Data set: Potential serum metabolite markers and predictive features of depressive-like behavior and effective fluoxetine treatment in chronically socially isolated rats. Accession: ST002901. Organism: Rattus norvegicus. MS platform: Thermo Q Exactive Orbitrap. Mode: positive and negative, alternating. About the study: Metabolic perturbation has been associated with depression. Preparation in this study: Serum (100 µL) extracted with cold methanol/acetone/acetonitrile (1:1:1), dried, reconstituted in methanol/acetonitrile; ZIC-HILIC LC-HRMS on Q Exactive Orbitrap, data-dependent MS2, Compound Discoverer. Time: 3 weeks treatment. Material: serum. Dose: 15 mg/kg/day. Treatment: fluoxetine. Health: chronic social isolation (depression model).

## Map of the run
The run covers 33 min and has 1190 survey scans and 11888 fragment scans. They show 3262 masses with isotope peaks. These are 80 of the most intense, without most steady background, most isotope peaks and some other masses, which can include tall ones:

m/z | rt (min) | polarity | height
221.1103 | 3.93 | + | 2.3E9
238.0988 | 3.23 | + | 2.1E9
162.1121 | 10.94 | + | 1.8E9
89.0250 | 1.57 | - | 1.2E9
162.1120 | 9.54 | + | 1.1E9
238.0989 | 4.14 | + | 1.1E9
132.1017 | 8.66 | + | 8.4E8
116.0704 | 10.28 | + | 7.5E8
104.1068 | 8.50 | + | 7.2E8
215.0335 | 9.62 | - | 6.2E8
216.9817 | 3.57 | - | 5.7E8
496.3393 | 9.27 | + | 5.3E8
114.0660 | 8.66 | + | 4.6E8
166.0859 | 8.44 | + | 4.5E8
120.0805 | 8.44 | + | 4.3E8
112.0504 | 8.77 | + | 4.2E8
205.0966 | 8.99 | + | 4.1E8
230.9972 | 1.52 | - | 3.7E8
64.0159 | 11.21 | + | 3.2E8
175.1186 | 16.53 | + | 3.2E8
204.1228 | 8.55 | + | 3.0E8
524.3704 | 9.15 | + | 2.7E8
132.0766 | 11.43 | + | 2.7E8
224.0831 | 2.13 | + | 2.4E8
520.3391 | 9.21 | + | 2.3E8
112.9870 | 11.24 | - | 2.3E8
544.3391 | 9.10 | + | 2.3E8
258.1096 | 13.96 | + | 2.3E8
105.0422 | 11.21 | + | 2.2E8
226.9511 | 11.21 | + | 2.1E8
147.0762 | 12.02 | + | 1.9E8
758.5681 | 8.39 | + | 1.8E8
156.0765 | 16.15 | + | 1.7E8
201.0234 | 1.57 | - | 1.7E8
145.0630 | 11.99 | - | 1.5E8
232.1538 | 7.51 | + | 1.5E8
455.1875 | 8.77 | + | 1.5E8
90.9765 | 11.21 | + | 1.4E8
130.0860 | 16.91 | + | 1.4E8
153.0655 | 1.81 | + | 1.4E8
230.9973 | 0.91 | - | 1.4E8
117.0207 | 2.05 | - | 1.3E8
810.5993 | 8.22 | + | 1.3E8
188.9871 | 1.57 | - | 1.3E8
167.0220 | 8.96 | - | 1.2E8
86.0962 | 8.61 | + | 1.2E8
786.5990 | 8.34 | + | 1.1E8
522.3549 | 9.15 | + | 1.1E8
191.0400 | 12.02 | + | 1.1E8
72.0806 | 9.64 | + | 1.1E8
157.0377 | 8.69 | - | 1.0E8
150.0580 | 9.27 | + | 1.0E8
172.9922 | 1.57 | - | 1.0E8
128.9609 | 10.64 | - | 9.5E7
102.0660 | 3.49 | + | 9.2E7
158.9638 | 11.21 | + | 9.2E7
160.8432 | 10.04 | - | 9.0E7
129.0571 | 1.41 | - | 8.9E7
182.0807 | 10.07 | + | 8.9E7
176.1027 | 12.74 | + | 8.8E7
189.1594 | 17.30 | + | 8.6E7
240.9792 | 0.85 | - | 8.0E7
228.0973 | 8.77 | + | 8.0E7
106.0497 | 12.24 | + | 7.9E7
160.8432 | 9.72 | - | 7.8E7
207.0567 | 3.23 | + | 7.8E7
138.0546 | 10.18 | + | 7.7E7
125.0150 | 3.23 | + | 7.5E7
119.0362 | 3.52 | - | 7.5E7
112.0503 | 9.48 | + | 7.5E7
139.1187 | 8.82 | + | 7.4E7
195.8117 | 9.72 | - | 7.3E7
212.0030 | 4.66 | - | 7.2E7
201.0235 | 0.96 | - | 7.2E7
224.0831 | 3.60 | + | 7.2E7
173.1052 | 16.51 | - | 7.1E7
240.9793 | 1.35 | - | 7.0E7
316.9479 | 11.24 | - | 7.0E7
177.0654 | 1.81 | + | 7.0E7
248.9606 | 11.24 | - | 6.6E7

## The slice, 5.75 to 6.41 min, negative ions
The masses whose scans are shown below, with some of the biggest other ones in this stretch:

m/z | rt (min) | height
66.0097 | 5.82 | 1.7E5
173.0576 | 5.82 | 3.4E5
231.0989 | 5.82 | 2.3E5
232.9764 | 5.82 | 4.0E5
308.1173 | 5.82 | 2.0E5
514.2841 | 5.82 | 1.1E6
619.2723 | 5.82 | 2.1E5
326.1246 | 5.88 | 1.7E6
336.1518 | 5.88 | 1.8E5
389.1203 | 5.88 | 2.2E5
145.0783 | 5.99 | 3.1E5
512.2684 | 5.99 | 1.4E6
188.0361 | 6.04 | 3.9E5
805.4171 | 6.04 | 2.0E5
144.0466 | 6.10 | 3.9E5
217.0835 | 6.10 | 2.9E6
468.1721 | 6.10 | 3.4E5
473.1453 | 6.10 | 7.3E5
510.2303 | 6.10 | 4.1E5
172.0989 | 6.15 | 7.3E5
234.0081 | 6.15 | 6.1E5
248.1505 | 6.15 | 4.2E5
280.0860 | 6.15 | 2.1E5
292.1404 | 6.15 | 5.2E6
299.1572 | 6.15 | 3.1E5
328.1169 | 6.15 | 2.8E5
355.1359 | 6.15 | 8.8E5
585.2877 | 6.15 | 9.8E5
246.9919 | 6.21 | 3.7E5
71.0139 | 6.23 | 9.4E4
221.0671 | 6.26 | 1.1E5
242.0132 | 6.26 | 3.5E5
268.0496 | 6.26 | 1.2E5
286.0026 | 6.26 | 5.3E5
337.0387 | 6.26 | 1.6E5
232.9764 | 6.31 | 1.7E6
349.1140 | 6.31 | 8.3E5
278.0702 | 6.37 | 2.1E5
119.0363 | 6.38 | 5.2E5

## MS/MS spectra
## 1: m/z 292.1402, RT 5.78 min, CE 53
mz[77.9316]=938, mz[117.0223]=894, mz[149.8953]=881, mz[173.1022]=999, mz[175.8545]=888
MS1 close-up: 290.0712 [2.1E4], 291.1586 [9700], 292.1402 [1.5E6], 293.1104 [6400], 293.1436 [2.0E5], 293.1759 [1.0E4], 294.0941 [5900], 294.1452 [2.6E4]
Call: Tentative composition C12H22NO7-. A better scan would help confirm this. Some main peaks are unassigned, so the spectrum may be mixed.

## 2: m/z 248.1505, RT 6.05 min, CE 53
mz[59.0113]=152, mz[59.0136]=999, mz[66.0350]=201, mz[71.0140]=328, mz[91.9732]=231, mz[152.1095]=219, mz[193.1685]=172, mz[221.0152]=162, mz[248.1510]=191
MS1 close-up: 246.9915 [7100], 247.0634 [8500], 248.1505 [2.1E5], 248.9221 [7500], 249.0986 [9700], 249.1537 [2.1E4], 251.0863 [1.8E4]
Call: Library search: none. Formula candidates: C11H22NO5-, score 0.29.

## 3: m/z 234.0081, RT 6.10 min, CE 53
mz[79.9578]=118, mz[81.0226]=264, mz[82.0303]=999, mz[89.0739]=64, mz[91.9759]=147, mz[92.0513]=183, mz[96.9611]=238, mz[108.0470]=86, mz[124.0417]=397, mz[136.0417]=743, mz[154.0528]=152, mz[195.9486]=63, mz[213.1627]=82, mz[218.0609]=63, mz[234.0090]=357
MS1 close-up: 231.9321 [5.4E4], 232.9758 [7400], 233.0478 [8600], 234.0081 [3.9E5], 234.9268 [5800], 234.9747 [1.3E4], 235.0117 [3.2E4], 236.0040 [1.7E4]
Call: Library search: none. No formula scored well. Losses from the precursor: SO3 to 154.0528.

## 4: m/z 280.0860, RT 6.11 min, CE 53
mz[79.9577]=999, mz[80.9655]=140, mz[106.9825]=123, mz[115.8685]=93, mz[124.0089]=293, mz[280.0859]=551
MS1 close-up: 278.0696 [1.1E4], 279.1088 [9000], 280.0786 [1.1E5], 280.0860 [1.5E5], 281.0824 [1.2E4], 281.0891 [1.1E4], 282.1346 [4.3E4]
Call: Reads as calcium adduct ion (CaC12H18NO4-). Estimated probability 0.57.

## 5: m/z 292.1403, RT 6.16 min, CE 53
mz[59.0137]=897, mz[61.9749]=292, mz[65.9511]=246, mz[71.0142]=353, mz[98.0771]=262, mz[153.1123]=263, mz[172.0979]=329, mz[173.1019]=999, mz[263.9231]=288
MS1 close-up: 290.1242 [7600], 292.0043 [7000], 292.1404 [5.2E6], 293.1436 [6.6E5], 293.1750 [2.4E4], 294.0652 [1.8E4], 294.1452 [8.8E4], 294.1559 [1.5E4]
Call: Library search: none. No formula scored well.

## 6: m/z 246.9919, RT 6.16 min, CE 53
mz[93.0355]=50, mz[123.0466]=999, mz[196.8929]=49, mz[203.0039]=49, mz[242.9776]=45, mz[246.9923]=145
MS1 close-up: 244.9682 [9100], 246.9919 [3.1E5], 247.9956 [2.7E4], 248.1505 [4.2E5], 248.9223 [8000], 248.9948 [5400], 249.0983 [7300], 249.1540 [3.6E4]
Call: Composition C8H7O7S-; not identified further. A better scan would help confirm this.

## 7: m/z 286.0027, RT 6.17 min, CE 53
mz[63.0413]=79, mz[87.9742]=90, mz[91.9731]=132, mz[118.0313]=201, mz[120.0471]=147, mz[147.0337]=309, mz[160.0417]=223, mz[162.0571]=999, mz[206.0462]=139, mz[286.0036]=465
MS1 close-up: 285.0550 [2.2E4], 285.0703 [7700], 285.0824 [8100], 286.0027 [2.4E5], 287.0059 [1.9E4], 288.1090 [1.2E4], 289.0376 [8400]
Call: Ion C10H8NO7S-, likely [M-H]- of C10H9NO7S; structure open. Estimated probability 0.71.
Candidates for C10H9NO7S [M-H]-, with the chance of each:
- O=C(O)CC1C(=O)Nc2ccc(OS(=O)(=O)O)cc21 (in silico): 0.14
- something else: 0.86

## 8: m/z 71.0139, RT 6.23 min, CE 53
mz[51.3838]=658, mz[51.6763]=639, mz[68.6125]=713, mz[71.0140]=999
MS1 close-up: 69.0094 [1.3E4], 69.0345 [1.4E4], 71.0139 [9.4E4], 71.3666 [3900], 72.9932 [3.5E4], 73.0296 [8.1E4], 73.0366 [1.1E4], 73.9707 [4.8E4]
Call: Composition C3H3O2-; not identified further. Possibly formed in the source. Some main peaks are unassigned, so the spectrum may be mixed.

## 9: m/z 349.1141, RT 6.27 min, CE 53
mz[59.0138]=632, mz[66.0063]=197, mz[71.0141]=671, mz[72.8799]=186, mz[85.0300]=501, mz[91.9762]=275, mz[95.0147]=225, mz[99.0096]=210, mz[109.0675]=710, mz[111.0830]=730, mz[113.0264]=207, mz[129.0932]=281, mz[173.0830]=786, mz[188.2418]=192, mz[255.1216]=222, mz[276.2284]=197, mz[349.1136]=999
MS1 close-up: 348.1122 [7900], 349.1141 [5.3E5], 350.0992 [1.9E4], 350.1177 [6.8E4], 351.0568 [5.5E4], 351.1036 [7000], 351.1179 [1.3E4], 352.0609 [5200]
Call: Tentative composition C14H21O10-. Estimated probability 0.65.
Candidates for C14H22O10 [M-H]-, with the chance of each:
- O=C(O)CCCCCCC(=O)OC1OC(C(=O)O)C(O)C(O)C1O (in silico): 0.13
- something else: 0.87

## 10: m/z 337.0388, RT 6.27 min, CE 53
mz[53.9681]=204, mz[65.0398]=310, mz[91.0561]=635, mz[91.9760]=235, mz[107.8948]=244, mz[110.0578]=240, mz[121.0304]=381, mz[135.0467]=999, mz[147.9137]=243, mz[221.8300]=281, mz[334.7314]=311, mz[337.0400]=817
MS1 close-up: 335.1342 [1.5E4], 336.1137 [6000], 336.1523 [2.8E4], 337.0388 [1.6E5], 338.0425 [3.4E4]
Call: Composition C15H13O7S-; not identified further. A better scan would help confirm this.

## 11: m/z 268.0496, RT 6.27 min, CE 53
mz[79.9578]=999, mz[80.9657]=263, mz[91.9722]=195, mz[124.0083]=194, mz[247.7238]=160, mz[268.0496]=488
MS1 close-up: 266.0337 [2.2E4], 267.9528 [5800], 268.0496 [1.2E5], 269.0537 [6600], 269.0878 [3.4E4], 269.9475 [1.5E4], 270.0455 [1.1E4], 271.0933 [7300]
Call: Likely inorganic or metal-containing ion. Estimated probability 0.80.

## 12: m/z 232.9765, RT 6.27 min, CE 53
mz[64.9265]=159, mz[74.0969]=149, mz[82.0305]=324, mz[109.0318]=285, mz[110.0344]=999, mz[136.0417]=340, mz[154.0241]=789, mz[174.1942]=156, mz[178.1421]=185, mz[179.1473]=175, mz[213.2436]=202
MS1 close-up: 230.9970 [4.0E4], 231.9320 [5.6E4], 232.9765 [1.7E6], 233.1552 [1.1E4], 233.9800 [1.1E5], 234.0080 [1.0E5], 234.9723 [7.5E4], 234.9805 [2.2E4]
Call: Composition C7H5O7S-; not identified further. A better scan would help confirm this. Some main peaks are unassigned, so the spectrum may be mixed.

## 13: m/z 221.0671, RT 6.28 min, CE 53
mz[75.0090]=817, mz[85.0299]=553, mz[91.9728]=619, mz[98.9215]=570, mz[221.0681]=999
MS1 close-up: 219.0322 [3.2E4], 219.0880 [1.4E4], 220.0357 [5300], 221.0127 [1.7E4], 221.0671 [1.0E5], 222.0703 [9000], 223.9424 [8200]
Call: Tentative composition C8H13O7-. A better scan would help confirm this. Estimated probability 0.66.

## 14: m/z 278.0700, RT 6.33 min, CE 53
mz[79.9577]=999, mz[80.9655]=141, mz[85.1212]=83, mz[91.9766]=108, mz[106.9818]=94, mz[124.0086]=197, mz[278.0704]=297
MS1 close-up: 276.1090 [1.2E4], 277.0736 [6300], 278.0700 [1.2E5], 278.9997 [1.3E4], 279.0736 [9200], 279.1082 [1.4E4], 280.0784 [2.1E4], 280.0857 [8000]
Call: Tentative composition C10H16NO6S-. Estimated probability 0.64.

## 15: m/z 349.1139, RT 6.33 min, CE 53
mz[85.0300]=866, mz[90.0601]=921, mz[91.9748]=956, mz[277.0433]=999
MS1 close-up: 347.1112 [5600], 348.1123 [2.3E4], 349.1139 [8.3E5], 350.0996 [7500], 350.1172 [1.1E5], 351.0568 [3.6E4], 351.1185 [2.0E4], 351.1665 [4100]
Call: Tentative composition C14H21O10-. A better scan would help confirm this. Some main peaks are unassigned, so the spectrum may be mixed.

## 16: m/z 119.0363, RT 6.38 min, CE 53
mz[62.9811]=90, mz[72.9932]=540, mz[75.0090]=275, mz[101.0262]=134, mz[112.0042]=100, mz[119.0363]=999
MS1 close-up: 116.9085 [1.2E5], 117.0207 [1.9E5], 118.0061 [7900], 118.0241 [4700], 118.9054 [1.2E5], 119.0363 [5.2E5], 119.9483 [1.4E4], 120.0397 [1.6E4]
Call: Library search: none. No formula scored well. Losses from the precursor: H2O to 101.0262.

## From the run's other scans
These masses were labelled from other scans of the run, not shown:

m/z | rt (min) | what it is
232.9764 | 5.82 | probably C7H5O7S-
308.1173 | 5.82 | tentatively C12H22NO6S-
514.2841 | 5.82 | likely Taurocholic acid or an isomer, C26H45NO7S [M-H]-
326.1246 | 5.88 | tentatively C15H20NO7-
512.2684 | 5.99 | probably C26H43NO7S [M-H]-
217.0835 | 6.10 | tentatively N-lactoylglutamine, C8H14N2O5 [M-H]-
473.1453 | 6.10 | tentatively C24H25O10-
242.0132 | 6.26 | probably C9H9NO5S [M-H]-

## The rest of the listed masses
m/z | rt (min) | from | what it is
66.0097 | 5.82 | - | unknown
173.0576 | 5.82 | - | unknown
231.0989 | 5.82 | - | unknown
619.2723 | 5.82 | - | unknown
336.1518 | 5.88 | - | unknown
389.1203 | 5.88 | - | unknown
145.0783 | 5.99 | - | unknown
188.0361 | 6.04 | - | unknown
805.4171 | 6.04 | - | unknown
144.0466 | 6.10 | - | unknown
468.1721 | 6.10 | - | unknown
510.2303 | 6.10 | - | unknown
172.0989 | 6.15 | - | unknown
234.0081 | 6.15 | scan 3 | unknown
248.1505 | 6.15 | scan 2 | unknown
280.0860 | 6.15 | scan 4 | probably a calcium adduct ion
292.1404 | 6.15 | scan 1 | tentatively C12H22NO7- (the spectrum may be mixed), which with 328.1169, 355.1359 and 585.2877 fits [M-H]- of C12H23NO7
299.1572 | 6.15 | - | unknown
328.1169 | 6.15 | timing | probably [M+Cl]- of the molecule that gives 292.1404 (tentatively C12H23NO7)
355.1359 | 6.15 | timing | probably [M+NO3]- of the molecule that gives 292.1404 (tentatively C12H23NO7)
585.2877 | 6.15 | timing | probably [2M-H]- of the molecule that gives 292.1404 (tentatively C12H23NO7)
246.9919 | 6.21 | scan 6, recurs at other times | probably C8H7O7S- (perhaps background, or a peak's tail)
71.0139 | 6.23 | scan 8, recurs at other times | probably C3H3O2- (the spectrum may be mixed) (perhaps background, or a peak's tail)
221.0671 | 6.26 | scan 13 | tentatively C8H13O7-
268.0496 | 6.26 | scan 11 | probably an inorganic or metal-containing ion
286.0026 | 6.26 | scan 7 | probably C10H9NO7S [M-H]-
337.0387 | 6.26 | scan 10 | probably C15H13O7S-
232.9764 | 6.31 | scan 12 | probably C7H5O7S- (the spectrum may be mixed)
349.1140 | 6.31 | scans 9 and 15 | tentatively C14H21O10-
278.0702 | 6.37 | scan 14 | tentatively C10H16NO6S-
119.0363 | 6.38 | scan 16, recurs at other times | unknown (perhaps background, or a peak's tail)

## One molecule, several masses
- At 6.15 min, 4 masses probably come from one molecule, C12H23NO7: 292.1404 [M-H]-, 328.1169 [M+Cl]-, 355.1359 [M+NO3]- and 585.2877 [2M-H]-.